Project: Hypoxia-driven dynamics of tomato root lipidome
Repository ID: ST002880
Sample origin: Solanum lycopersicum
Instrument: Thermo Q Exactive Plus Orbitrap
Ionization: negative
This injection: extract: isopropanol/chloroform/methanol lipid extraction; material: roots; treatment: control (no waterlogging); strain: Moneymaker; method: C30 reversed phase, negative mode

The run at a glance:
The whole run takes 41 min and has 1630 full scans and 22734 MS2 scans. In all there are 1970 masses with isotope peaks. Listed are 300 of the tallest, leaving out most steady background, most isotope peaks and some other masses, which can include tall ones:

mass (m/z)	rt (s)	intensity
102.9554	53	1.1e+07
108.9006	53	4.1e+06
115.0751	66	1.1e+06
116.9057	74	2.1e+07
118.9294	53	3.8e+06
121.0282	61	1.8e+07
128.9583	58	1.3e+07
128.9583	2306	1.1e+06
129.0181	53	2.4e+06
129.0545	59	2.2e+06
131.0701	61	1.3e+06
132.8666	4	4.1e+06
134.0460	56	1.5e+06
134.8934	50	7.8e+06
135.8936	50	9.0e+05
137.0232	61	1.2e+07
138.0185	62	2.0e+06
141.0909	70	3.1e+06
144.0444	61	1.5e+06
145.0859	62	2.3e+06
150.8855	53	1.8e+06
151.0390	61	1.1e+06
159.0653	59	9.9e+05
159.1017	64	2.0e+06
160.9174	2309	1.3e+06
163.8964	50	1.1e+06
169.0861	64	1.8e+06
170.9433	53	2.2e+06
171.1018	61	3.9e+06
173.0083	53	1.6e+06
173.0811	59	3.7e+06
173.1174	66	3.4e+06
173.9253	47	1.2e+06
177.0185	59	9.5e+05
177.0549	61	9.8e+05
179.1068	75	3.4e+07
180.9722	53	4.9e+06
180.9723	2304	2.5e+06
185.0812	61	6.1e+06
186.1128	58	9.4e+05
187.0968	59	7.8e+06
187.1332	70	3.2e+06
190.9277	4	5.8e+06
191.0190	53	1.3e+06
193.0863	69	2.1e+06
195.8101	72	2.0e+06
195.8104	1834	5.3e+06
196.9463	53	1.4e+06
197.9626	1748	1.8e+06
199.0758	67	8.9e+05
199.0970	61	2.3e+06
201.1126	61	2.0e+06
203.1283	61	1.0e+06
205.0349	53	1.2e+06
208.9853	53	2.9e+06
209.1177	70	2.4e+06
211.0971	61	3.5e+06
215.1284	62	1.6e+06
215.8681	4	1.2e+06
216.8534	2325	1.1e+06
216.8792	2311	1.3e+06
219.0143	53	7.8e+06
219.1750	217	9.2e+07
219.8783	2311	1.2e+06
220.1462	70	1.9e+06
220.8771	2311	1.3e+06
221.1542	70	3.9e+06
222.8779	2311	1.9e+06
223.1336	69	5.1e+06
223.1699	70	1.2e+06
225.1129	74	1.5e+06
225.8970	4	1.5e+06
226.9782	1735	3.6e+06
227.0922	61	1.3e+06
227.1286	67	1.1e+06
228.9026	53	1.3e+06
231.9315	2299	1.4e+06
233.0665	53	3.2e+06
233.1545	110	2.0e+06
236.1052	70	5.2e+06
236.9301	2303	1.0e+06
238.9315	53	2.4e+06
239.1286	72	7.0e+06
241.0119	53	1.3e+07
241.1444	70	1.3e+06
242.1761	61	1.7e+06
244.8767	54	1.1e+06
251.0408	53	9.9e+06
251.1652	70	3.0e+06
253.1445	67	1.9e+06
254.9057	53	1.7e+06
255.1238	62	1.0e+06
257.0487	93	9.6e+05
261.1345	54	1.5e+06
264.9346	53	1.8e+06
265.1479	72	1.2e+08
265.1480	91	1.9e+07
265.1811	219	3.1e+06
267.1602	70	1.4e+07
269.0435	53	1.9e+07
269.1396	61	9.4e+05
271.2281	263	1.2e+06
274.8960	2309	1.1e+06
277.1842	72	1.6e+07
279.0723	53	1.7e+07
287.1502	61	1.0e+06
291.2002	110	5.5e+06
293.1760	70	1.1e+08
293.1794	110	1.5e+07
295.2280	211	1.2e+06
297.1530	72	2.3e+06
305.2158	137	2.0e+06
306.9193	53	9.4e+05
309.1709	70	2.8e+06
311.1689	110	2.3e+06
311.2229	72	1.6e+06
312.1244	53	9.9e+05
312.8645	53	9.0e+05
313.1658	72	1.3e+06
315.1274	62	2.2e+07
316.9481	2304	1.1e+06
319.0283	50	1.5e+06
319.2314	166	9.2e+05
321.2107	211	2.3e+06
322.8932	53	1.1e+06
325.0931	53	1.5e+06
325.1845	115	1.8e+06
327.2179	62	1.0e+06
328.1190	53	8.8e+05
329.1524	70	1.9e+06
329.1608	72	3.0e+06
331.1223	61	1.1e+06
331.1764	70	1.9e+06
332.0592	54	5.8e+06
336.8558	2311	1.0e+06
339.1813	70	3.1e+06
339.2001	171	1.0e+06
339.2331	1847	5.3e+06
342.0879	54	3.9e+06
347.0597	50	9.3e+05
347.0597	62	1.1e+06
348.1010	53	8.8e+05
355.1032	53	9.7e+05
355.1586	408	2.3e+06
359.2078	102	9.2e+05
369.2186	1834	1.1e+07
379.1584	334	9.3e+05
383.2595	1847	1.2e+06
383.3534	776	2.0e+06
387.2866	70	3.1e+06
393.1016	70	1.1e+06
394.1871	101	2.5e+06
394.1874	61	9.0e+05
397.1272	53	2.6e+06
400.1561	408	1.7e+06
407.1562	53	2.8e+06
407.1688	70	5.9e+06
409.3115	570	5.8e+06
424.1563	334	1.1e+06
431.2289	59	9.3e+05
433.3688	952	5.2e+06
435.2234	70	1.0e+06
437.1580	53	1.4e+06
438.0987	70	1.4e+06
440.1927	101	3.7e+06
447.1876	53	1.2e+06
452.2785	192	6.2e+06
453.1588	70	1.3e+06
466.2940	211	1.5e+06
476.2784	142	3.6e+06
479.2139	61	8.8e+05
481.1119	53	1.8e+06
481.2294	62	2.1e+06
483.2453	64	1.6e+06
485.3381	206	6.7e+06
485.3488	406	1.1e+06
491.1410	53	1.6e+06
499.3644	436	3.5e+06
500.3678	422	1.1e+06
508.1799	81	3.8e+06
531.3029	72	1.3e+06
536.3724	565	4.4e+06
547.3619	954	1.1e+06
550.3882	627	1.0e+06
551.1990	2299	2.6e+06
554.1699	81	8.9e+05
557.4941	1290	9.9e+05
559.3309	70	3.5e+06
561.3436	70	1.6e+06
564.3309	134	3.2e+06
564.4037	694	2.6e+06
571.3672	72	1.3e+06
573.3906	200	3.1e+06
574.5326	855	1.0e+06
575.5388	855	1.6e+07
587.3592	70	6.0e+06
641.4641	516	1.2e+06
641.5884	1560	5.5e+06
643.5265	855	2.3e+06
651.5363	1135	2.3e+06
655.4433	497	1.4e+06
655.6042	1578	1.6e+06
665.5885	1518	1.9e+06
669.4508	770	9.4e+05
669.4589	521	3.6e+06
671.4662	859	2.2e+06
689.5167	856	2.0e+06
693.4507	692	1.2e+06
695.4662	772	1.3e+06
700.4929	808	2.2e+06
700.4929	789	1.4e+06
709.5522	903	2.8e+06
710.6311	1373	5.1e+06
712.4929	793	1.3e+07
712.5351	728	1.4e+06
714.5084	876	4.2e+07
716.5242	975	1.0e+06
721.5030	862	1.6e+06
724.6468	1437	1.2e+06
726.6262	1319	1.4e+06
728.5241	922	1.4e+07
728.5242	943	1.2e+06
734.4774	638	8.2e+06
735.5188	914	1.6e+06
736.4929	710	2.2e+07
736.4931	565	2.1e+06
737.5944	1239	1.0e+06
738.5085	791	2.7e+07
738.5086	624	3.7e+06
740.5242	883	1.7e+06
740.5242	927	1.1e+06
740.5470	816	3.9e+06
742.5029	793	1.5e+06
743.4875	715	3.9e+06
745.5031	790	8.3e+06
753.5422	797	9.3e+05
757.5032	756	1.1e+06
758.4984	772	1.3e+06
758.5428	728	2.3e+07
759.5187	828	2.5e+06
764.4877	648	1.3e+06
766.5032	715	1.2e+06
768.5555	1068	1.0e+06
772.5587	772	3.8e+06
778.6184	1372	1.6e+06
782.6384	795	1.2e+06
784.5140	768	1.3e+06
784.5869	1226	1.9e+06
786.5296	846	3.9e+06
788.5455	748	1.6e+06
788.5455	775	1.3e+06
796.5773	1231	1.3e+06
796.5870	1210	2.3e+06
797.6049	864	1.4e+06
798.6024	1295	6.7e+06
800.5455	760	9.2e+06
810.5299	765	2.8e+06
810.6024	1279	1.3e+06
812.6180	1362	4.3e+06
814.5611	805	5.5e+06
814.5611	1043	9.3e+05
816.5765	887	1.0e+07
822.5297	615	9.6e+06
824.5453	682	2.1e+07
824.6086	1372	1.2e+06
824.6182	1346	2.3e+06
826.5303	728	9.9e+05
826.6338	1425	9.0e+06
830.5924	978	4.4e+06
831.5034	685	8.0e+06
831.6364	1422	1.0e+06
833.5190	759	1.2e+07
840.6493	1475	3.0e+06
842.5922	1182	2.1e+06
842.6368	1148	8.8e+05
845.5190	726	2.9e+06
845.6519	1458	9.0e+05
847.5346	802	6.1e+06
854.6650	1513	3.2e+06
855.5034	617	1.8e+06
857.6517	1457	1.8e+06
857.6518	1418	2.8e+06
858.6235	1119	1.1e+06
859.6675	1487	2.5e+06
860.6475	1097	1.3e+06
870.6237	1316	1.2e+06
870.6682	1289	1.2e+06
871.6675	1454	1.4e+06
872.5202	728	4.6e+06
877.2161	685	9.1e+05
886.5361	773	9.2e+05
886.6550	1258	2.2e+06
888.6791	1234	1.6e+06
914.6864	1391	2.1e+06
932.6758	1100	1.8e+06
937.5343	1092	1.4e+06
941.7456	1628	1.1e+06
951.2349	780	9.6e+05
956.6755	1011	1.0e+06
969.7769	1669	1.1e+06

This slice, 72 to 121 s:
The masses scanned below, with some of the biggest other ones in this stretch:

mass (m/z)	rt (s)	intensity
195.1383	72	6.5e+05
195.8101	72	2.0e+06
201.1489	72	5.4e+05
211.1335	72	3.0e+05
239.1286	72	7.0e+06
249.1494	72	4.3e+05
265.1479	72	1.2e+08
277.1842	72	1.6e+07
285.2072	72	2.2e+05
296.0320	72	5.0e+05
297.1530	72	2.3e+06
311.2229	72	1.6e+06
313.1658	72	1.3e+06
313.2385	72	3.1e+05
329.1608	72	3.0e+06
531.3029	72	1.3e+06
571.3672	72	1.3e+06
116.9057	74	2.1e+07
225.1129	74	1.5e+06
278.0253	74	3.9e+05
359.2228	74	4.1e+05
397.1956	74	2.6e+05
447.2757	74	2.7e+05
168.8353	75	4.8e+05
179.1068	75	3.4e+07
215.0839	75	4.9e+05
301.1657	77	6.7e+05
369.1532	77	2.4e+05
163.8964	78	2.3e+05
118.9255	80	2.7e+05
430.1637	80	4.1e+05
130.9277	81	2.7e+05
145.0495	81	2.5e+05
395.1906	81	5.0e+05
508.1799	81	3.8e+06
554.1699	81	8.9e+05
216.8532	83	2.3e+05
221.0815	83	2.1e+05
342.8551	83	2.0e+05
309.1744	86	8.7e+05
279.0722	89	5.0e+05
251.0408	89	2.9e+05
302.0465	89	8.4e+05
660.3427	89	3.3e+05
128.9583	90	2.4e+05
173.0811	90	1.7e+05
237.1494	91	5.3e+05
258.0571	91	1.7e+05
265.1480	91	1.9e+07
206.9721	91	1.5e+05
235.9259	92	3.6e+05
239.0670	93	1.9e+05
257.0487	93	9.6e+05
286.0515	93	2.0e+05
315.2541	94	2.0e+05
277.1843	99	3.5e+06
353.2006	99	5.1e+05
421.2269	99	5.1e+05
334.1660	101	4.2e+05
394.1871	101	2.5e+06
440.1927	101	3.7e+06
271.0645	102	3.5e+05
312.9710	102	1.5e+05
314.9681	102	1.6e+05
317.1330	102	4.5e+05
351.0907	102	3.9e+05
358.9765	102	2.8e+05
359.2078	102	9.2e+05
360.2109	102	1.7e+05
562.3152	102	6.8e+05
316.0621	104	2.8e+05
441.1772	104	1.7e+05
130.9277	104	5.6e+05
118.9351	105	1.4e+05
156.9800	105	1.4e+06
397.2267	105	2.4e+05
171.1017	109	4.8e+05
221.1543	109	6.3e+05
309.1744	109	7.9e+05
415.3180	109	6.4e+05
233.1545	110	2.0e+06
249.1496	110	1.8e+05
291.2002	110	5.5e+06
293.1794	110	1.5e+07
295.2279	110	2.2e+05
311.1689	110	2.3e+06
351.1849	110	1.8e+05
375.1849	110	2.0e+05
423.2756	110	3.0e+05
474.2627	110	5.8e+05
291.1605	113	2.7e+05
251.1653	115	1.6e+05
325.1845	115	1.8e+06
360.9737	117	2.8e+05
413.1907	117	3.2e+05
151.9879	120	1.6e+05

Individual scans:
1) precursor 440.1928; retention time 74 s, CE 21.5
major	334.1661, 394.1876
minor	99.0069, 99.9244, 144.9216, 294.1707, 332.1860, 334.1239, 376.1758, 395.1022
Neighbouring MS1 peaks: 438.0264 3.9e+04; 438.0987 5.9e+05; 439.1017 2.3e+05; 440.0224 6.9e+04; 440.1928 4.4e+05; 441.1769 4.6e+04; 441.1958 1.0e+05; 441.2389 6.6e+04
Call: Ion formula C21H30NO9-; adduct and structure open. Confidence 1.00.
Peaks:
  334.1661 C18H24NO5-
  376.1758 C20H26NO6- loss of CH2O2 + H2O
  394.1876 C20H28NO7- loss of CH2O2

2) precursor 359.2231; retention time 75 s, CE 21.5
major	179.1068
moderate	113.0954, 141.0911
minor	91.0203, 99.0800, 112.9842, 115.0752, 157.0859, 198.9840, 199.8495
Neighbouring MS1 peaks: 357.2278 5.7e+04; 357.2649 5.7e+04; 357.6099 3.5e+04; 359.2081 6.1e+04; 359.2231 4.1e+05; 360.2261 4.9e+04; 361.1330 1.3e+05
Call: Ion formula C22H31O4-; adduct and structure open. Confidence 0.95.
Peaks:
  141.0911 C8H13O2-
  179.1068 C11H15O2-

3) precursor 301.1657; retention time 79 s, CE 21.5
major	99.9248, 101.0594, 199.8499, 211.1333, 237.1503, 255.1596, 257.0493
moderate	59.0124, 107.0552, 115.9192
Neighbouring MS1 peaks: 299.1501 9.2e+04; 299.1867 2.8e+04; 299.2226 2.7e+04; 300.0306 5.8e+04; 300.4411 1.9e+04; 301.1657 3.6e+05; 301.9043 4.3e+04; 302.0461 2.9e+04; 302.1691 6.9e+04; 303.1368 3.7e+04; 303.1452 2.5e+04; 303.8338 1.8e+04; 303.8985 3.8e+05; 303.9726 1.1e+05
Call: Ion formula C15H25O6-; adduct and structure open.

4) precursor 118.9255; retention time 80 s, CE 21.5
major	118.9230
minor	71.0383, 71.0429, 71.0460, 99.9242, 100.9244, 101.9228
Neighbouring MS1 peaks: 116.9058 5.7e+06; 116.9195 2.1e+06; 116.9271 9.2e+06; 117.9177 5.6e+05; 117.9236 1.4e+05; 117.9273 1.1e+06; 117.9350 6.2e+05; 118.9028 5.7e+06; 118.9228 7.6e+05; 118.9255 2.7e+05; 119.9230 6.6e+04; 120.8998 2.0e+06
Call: Likely inorganic or metal-containing ion. Confidence 0.80. The spectrum may be mixed.

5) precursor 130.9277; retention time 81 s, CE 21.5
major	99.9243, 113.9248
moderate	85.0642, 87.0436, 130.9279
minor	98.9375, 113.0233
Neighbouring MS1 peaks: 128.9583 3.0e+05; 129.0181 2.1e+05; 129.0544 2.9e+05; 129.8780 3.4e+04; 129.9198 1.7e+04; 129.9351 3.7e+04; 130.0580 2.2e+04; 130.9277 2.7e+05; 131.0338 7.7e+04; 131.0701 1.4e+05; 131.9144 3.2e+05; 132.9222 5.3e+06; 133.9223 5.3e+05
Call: Likely inorganic or metal-containing ion. Confidence 0.80.

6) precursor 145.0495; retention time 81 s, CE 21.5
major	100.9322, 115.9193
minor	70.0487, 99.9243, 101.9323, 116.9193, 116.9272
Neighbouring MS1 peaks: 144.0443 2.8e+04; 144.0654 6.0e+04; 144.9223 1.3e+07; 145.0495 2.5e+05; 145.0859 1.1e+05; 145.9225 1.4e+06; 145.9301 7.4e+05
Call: Likely inorganic or metal-containing ion. Confidence 0.80. The spectrum may be mixed.

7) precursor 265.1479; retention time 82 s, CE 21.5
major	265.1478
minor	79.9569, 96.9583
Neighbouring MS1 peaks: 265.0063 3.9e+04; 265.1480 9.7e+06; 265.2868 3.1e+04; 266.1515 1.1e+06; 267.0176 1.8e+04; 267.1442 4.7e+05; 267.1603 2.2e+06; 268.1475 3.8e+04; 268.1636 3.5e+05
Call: Ion formula C12H25O4S-; adduct and structure open. This scan alone may not settle the call.

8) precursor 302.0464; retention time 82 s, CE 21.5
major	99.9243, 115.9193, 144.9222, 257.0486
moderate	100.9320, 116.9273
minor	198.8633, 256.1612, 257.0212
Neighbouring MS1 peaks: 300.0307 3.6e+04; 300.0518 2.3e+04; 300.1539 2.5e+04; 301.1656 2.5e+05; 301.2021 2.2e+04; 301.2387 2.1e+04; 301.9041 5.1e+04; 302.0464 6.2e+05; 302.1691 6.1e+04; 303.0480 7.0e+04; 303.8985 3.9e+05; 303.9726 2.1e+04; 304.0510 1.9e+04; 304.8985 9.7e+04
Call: Likely inorganic or metal-containing ion. Confidence 0.80.

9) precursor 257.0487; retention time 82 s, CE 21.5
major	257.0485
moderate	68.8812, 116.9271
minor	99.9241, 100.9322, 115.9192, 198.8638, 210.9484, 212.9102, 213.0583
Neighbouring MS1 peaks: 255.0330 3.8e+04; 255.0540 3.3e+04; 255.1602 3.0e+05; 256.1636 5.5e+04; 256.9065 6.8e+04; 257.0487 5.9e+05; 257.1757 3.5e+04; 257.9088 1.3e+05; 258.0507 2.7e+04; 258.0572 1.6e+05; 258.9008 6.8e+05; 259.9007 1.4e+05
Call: Likely inorganic or metal-containing ion. Confidence 0.80.

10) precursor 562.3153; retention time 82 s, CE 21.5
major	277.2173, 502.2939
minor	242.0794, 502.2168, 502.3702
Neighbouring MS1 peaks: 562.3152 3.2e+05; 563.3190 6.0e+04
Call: Level 3: LPC 18:3 | C26H48NO7P | [M+HCOO]-. The chain is known only by its carbons and double bonds.
Peaks:
  242.0794 C7H17NO6P-
  277.2173 C18H29O2-
  502.2939 C25H45NO7P- loss of C2H4O2

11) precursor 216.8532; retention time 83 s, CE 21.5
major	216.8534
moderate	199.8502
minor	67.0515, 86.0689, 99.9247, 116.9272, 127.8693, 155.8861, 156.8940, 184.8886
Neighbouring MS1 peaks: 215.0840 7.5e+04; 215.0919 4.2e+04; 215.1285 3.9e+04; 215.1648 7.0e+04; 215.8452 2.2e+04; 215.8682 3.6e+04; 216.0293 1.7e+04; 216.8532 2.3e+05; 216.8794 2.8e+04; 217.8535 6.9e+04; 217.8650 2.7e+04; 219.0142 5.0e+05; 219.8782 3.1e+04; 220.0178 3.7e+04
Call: Likely inorganic or metal-containing ion. Confidence 0.80.

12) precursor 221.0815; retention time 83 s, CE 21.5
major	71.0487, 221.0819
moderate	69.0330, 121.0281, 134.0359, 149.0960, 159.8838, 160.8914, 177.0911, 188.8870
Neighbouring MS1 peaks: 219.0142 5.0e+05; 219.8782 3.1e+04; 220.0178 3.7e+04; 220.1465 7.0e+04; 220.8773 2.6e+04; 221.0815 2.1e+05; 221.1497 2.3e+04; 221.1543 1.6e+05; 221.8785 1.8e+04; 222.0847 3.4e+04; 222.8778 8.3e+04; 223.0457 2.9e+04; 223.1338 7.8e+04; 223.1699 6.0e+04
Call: [M-H]- of C12H14O4; best candidate, uncertain: Monobutyl phthalate, CCCCOC(=O)c1ccccc1C(=O)O. The spectrum may be mixed.

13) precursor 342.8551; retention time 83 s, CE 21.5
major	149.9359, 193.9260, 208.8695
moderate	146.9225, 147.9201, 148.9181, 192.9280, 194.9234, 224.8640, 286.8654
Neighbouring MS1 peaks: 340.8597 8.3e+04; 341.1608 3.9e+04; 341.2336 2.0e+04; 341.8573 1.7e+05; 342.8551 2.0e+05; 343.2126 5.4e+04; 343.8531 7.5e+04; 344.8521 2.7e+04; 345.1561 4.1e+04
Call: Likely inorganic or metal-containing ion. Confidence 0.80.

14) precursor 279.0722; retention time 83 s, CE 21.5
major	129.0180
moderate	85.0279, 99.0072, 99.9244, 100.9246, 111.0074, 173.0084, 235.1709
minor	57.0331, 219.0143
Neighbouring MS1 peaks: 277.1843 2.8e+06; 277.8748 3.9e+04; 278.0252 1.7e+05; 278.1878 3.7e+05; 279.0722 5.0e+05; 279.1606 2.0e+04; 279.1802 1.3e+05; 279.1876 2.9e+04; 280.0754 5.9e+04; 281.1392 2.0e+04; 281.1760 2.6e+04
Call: Ion formula C10H15O9-; adduct and structure open.

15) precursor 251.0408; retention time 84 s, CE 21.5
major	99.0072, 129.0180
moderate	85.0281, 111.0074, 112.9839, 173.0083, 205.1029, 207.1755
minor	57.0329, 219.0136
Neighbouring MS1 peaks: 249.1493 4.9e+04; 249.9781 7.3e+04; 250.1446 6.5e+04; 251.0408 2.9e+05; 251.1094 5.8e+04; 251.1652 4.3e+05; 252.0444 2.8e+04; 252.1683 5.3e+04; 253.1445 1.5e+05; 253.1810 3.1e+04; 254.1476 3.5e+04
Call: Ion formula C8H11O9-; adduct and structure open. The spectrum may be mixed.

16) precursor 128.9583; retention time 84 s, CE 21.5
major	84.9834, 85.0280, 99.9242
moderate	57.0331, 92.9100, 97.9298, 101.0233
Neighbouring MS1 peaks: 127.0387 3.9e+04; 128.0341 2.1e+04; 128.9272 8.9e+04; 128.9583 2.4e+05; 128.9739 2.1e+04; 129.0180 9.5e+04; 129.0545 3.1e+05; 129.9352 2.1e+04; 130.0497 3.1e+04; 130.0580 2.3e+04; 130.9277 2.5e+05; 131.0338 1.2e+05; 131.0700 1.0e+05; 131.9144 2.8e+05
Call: Likely inorganic or metal-containing ion. Confidence 0.80. The spectrum may be mixed.

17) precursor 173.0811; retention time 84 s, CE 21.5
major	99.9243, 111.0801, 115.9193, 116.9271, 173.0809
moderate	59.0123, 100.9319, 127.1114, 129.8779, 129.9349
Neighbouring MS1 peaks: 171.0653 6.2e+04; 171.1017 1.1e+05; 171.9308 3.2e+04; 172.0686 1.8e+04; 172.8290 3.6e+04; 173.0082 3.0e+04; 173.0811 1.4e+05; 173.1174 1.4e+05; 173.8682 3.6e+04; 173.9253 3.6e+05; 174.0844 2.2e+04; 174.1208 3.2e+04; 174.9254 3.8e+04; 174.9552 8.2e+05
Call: Likely inorganic or metal-containing ion. Confidence 0.80. The spectrum may be mixed.

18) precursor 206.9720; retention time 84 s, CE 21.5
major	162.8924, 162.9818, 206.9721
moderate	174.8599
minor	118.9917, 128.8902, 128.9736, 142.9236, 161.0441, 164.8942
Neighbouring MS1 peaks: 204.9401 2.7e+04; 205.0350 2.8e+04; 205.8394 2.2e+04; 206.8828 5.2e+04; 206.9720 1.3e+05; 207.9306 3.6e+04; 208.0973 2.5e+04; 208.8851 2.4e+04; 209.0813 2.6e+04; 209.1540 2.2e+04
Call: Likely inorganic or metal-containing ion. Confidence 0.80.

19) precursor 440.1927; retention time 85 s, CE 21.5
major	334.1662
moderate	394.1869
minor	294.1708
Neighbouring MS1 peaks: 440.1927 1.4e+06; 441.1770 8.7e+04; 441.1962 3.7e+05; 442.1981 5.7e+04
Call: Ion formula C21H30NO9-; adduct and structure open. Confidence 1.00.
Peaks:
  334.1662 C18H24NO5-
  394.1869 C20H28NO7- loss of CH2O2

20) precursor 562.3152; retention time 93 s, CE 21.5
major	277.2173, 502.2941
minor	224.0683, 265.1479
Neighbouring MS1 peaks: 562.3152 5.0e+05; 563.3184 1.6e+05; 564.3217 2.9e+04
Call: Fragments are those of a lysophosphatidylcholine. Mass fits LPC 18:3, C26H48NO7P, as [M+HCOO]-. The chain is known only by its carbons and double bonds.
Peaks:
  277.2173 C18H29O2-
  502.2941 C25H45NO7P- loss of C2H4O2

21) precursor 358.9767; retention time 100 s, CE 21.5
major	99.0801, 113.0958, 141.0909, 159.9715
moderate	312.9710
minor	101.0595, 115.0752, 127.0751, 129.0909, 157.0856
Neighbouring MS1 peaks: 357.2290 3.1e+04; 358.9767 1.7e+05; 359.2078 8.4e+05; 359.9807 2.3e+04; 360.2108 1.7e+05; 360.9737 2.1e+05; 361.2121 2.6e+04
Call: Best ion formula, uncertain: C14H10Cl3N2O3-. The spectrum may be mixed.

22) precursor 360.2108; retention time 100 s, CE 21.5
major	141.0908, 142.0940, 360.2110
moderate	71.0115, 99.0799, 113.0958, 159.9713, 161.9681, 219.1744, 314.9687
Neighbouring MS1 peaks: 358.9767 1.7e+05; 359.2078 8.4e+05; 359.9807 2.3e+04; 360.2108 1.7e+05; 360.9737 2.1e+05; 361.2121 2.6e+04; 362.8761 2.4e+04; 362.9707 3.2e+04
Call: Best ion formula, uncertain: C18H31O7-. What was isolated is the M+1 isotope of that ion.

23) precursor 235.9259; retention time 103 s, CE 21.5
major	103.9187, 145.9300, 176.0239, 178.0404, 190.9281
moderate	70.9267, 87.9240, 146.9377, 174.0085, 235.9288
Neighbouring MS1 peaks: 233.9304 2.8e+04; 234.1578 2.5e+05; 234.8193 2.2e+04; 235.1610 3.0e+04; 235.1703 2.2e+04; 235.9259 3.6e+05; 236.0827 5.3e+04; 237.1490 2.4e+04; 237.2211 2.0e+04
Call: Likely inorganic or metal-containing ion. Confidence 0.80.

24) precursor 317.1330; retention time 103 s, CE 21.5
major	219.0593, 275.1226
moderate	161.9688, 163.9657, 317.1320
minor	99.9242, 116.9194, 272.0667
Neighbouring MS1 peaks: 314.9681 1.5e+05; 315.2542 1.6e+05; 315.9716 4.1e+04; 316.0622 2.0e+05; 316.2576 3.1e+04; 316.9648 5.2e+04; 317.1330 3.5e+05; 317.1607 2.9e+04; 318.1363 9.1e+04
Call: Formula candidates: C17H21N2O2S- 0.42. Precursor loses C2H2O to 275.1226.

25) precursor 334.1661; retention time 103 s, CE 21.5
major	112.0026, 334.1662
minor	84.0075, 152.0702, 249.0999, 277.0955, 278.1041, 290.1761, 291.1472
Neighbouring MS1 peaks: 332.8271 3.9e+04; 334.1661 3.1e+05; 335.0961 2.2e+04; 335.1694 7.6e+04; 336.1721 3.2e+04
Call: This mass peaks at the same time as that of scan 1, whose fragments include this mass, so it may be a piece formed before the scan. Going by this scan only: Best ion formula, uncertain: C18H24NO5-.

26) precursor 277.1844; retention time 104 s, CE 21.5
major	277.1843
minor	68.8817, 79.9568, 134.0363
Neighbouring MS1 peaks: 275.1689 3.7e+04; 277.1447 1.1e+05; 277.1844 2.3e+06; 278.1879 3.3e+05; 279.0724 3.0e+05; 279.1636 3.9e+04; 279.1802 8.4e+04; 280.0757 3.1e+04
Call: Ion formula C14H29O3S-; adduct and structure open. This scan alone may not settle the call.

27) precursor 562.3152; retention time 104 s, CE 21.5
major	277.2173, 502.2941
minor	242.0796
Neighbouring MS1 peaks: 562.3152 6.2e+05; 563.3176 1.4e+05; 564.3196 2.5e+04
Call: C27H49NO9P-; most likely C26H48NO7P as [M+HCOO]-. No structure assigned. Confidence 0.94.
Peaks:
  277.2173 C18H29O2-
  502.2941 C25H45NO7P- loss of C2H4O2

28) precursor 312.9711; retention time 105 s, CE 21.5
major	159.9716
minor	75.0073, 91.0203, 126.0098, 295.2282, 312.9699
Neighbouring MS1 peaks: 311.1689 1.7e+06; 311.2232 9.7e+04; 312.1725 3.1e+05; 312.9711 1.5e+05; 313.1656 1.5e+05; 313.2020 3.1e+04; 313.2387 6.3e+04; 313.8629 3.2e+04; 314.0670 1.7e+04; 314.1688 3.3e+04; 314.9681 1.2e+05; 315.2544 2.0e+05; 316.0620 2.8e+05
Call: [M-H]- of C13H9Cl3N2O; best candidate, uncertain: Triclocarban, O=C(Nc1ccc(Cl)cc1)Nc1ccc(Cl)c(Cl)c1. Another ion of the same compound would help confirm this. Confidence 0.62. The spectrum may be mixed.

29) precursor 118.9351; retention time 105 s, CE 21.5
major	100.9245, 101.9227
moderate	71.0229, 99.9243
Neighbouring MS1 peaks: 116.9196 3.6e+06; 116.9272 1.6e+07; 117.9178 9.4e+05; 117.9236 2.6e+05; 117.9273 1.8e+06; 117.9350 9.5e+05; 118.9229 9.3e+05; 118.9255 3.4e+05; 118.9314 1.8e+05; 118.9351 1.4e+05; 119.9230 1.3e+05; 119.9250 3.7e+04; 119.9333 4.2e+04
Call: Likely inorganic or metal-containing ion. This scan alone may not settle the call. Confidence 0.78. The spectrum may be mixed.

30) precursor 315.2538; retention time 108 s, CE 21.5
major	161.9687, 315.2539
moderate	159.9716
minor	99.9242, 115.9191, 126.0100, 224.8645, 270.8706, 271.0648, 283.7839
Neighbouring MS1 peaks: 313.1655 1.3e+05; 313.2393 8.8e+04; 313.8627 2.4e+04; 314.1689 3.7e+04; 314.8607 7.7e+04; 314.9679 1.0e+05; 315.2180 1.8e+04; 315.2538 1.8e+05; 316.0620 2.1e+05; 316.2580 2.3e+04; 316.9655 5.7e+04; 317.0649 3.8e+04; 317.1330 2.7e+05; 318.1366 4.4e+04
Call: Best ion formula, uncertain: C18H35O4-. This scan alone may not settle the call. The spectrum may be mixed.

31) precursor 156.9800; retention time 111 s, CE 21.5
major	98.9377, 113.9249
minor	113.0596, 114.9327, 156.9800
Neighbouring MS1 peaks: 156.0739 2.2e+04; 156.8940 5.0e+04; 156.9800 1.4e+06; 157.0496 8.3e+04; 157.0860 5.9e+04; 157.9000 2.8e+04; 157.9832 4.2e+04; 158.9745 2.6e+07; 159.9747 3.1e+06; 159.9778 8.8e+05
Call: Likely inorganic or metal-containing ion. Confidence 0.80.

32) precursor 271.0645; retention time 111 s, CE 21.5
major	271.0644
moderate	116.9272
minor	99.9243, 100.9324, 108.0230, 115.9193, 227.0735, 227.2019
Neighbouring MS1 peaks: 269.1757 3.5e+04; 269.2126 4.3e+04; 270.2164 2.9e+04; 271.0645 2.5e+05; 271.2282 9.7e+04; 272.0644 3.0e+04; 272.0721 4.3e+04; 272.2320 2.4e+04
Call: Likely inorganic or metal-containing ion. Confidence 0.80.

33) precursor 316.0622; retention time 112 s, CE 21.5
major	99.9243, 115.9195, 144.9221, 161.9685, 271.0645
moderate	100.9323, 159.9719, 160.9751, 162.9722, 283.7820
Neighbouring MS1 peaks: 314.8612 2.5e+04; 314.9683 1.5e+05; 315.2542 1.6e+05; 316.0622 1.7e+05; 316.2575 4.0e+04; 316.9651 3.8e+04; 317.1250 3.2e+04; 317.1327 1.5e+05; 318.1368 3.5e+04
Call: Likely inorganic or metal-containing ion. Confidence 0.80.

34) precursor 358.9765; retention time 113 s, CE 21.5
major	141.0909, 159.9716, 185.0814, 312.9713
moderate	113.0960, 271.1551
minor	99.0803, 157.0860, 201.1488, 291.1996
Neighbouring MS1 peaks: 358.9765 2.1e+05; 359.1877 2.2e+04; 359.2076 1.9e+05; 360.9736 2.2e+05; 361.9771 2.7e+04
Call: Elutes with scan 28, and together they fit one molecule, C13H9Cl3N2O, as [M-H]- there and [M+HCOO]- here. So this ion is probably C14H10Cl3N2O3-.
Peaks:
  312.9713 C13H8Cl3N2O- loss of CH2O2

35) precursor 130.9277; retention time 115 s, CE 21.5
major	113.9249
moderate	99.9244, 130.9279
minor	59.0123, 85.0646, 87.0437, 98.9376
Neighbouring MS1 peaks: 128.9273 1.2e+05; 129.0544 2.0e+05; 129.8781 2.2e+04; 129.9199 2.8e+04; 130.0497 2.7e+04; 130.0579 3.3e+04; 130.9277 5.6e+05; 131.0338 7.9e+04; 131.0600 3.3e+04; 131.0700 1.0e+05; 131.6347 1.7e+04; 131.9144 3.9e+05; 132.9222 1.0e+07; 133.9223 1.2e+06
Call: Likely inorganic or metal-containing ion. Confidence 0.80.

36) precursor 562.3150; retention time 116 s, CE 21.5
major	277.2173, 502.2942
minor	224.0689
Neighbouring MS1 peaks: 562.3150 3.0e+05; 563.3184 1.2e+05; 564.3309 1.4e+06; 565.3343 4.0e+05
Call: [M+HCOO]- of LPC 18:3, C26H48NO7P (rule-based lipid annotation). The chain is known only by its carbons and double bonds.
Peaks:
  277.2173 C18H29O2-
  502.2942 C25H45NO7P- loss of C2H4O2

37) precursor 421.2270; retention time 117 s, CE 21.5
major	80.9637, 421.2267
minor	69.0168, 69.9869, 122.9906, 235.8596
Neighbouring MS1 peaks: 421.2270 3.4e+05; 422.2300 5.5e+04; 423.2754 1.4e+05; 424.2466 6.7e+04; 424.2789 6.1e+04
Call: Best ion formula, uncertain: C20H37O7S-.

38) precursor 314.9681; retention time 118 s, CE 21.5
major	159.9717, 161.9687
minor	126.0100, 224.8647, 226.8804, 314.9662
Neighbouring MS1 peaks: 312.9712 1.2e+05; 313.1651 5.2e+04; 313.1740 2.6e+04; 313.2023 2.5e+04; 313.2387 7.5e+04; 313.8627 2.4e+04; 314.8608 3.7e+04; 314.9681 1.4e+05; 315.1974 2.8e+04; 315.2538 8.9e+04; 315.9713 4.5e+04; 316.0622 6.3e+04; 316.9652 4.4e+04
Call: Ion formula C13H8Cl3N2O-; adduct and structure open. What was isolated is the M+2 isotope of that ion. The spectrum may be mixed.

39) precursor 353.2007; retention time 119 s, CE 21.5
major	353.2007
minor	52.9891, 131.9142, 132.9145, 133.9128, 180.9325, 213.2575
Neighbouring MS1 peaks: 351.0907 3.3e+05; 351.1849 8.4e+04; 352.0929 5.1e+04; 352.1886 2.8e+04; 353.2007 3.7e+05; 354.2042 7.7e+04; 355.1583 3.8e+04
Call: Best ion formula, uncertain: C16H33O6S-. Another ion of the same compound would help confirm this.

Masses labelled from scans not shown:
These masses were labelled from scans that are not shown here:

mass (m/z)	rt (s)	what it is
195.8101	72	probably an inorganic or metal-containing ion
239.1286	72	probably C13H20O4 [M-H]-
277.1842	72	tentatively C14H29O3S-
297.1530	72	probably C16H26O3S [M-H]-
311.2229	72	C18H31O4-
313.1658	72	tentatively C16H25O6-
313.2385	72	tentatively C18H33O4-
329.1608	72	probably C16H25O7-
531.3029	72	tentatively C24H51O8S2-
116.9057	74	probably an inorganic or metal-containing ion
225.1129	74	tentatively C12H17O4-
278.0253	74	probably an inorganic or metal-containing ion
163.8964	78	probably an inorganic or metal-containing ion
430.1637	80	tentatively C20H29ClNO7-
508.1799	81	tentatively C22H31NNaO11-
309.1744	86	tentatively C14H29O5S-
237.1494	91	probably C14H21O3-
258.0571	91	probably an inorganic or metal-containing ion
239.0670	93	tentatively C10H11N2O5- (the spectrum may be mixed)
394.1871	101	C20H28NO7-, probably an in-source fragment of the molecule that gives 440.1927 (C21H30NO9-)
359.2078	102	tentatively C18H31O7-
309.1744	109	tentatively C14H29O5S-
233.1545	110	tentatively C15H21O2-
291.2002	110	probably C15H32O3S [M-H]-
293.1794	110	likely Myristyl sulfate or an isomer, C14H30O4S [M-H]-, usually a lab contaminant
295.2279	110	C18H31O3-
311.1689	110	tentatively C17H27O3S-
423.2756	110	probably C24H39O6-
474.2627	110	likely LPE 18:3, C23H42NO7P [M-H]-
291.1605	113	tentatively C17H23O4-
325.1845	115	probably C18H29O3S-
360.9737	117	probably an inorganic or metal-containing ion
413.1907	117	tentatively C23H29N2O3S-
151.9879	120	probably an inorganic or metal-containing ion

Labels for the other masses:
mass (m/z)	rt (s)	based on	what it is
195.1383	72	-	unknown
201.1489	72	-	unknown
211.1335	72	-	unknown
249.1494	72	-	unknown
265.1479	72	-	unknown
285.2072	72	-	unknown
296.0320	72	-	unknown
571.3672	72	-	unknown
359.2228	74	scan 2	C22H31O4-
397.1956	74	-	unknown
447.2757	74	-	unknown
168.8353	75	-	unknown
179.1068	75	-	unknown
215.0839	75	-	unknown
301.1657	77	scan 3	probably C15H25O6-
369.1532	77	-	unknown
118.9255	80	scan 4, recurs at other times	probably an inorganic or metal-containing ion (perhaps background, or a peak's tail)
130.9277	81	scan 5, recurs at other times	probably an inorganic or metal-containing ion (perhaps background, or a peak's tail)
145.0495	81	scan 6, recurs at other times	probably an inorganic or metal-containing ion (perhaps background, or a peak's tail)
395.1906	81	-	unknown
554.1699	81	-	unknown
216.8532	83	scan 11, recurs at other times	probably an inorganic or metal-containing ion (perhaps background, or a peak's tail)
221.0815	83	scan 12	tentatively Monobutyl phthalate, C12H14O4 [M-H]- (the spectrum may be mixed), usually a lab contaminant
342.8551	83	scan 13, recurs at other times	probably an inorganic or metal-containing ion (perhaps background, or a peak's tail)
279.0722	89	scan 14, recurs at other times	probably C10H15O9- (perhaps background, or a peak's tail)
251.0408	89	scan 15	probably C8H11O9- (the spectrum may be mixed)
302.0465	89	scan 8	probably an inorganic or metal-containing ion
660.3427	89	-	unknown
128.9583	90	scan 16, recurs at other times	probably an inorganic or metal-containing ion (perhaps background, or a peak's tail)
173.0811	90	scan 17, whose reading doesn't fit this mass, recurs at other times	unknown (perhaps background, or a peak's tail)
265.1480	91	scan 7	probably C12H25O4S-
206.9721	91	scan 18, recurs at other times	probably an inorganic or metal-containing ion (perhaps background, or a peak's tail)
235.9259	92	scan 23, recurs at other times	probably an inorganic or metal-containing ion (perhaps background, or a peak's tail)
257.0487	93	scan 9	probably an inorganic or metal-containing ion
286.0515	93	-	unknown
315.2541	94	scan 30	tentatively C18H35O4- (the spectrum may be mixed)
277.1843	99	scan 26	probably C14H29O3S-
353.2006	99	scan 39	tentatively C16H33O6S-
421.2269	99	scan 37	tentatively C20H37O7S-
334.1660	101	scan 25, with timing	C18H24NO5-, probably an in-source fragment of the molecule that gives 440.1927 (C21H30NO9-)
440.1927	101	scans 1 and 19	C21H30NO9-
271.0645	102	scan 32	probably an inorganic or metal-containing ion
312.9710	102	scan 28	tentatively Triclocarban, C13H9Cl3N2O [M-H]- (the spectrum may be mixed), usually a lab contaminant
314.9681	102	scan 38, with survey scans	probably an isotope peak of 312.9710
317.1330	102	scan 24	unknown
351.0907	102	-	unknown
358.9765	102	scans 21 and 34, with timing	probably [M+HCOO]- of the molecule that gives 312.9710 (tentatively Triclocarban), usually a lab contaminant
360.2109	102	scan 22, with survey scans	probably an isotope peak of 359.2078
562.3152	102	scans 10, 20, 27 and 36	LPC 18:3, C26H48NO7P [M+HCOO]-
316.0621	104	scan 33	probably an inorganic or metal-containing ion
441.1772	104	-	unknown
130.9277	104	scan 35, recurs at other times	probably an inorganic or metal-containing ion (perhaps background, or a peak's tail)
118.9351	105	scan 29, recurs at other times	probably an inorganic or metal-containing ion (perhaps background, or a peak's tail)
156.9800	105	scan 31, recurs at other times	probably an inorganic or metal-containing ion (perhaps background, or a peak's tail)
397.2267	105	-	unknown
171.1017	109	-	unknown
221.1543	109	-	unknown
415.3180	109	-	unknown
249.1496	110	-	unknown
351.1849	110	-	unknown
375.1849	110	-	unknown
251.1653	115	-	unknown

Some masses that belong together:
- At 102 s, 2 masses probably come from one molecule, tentatively Triclocarban (C13H9Cl3N2O), usually a lab contaminant: 312.9710 [M-H]- and 358.9765 [M+HCOO]-.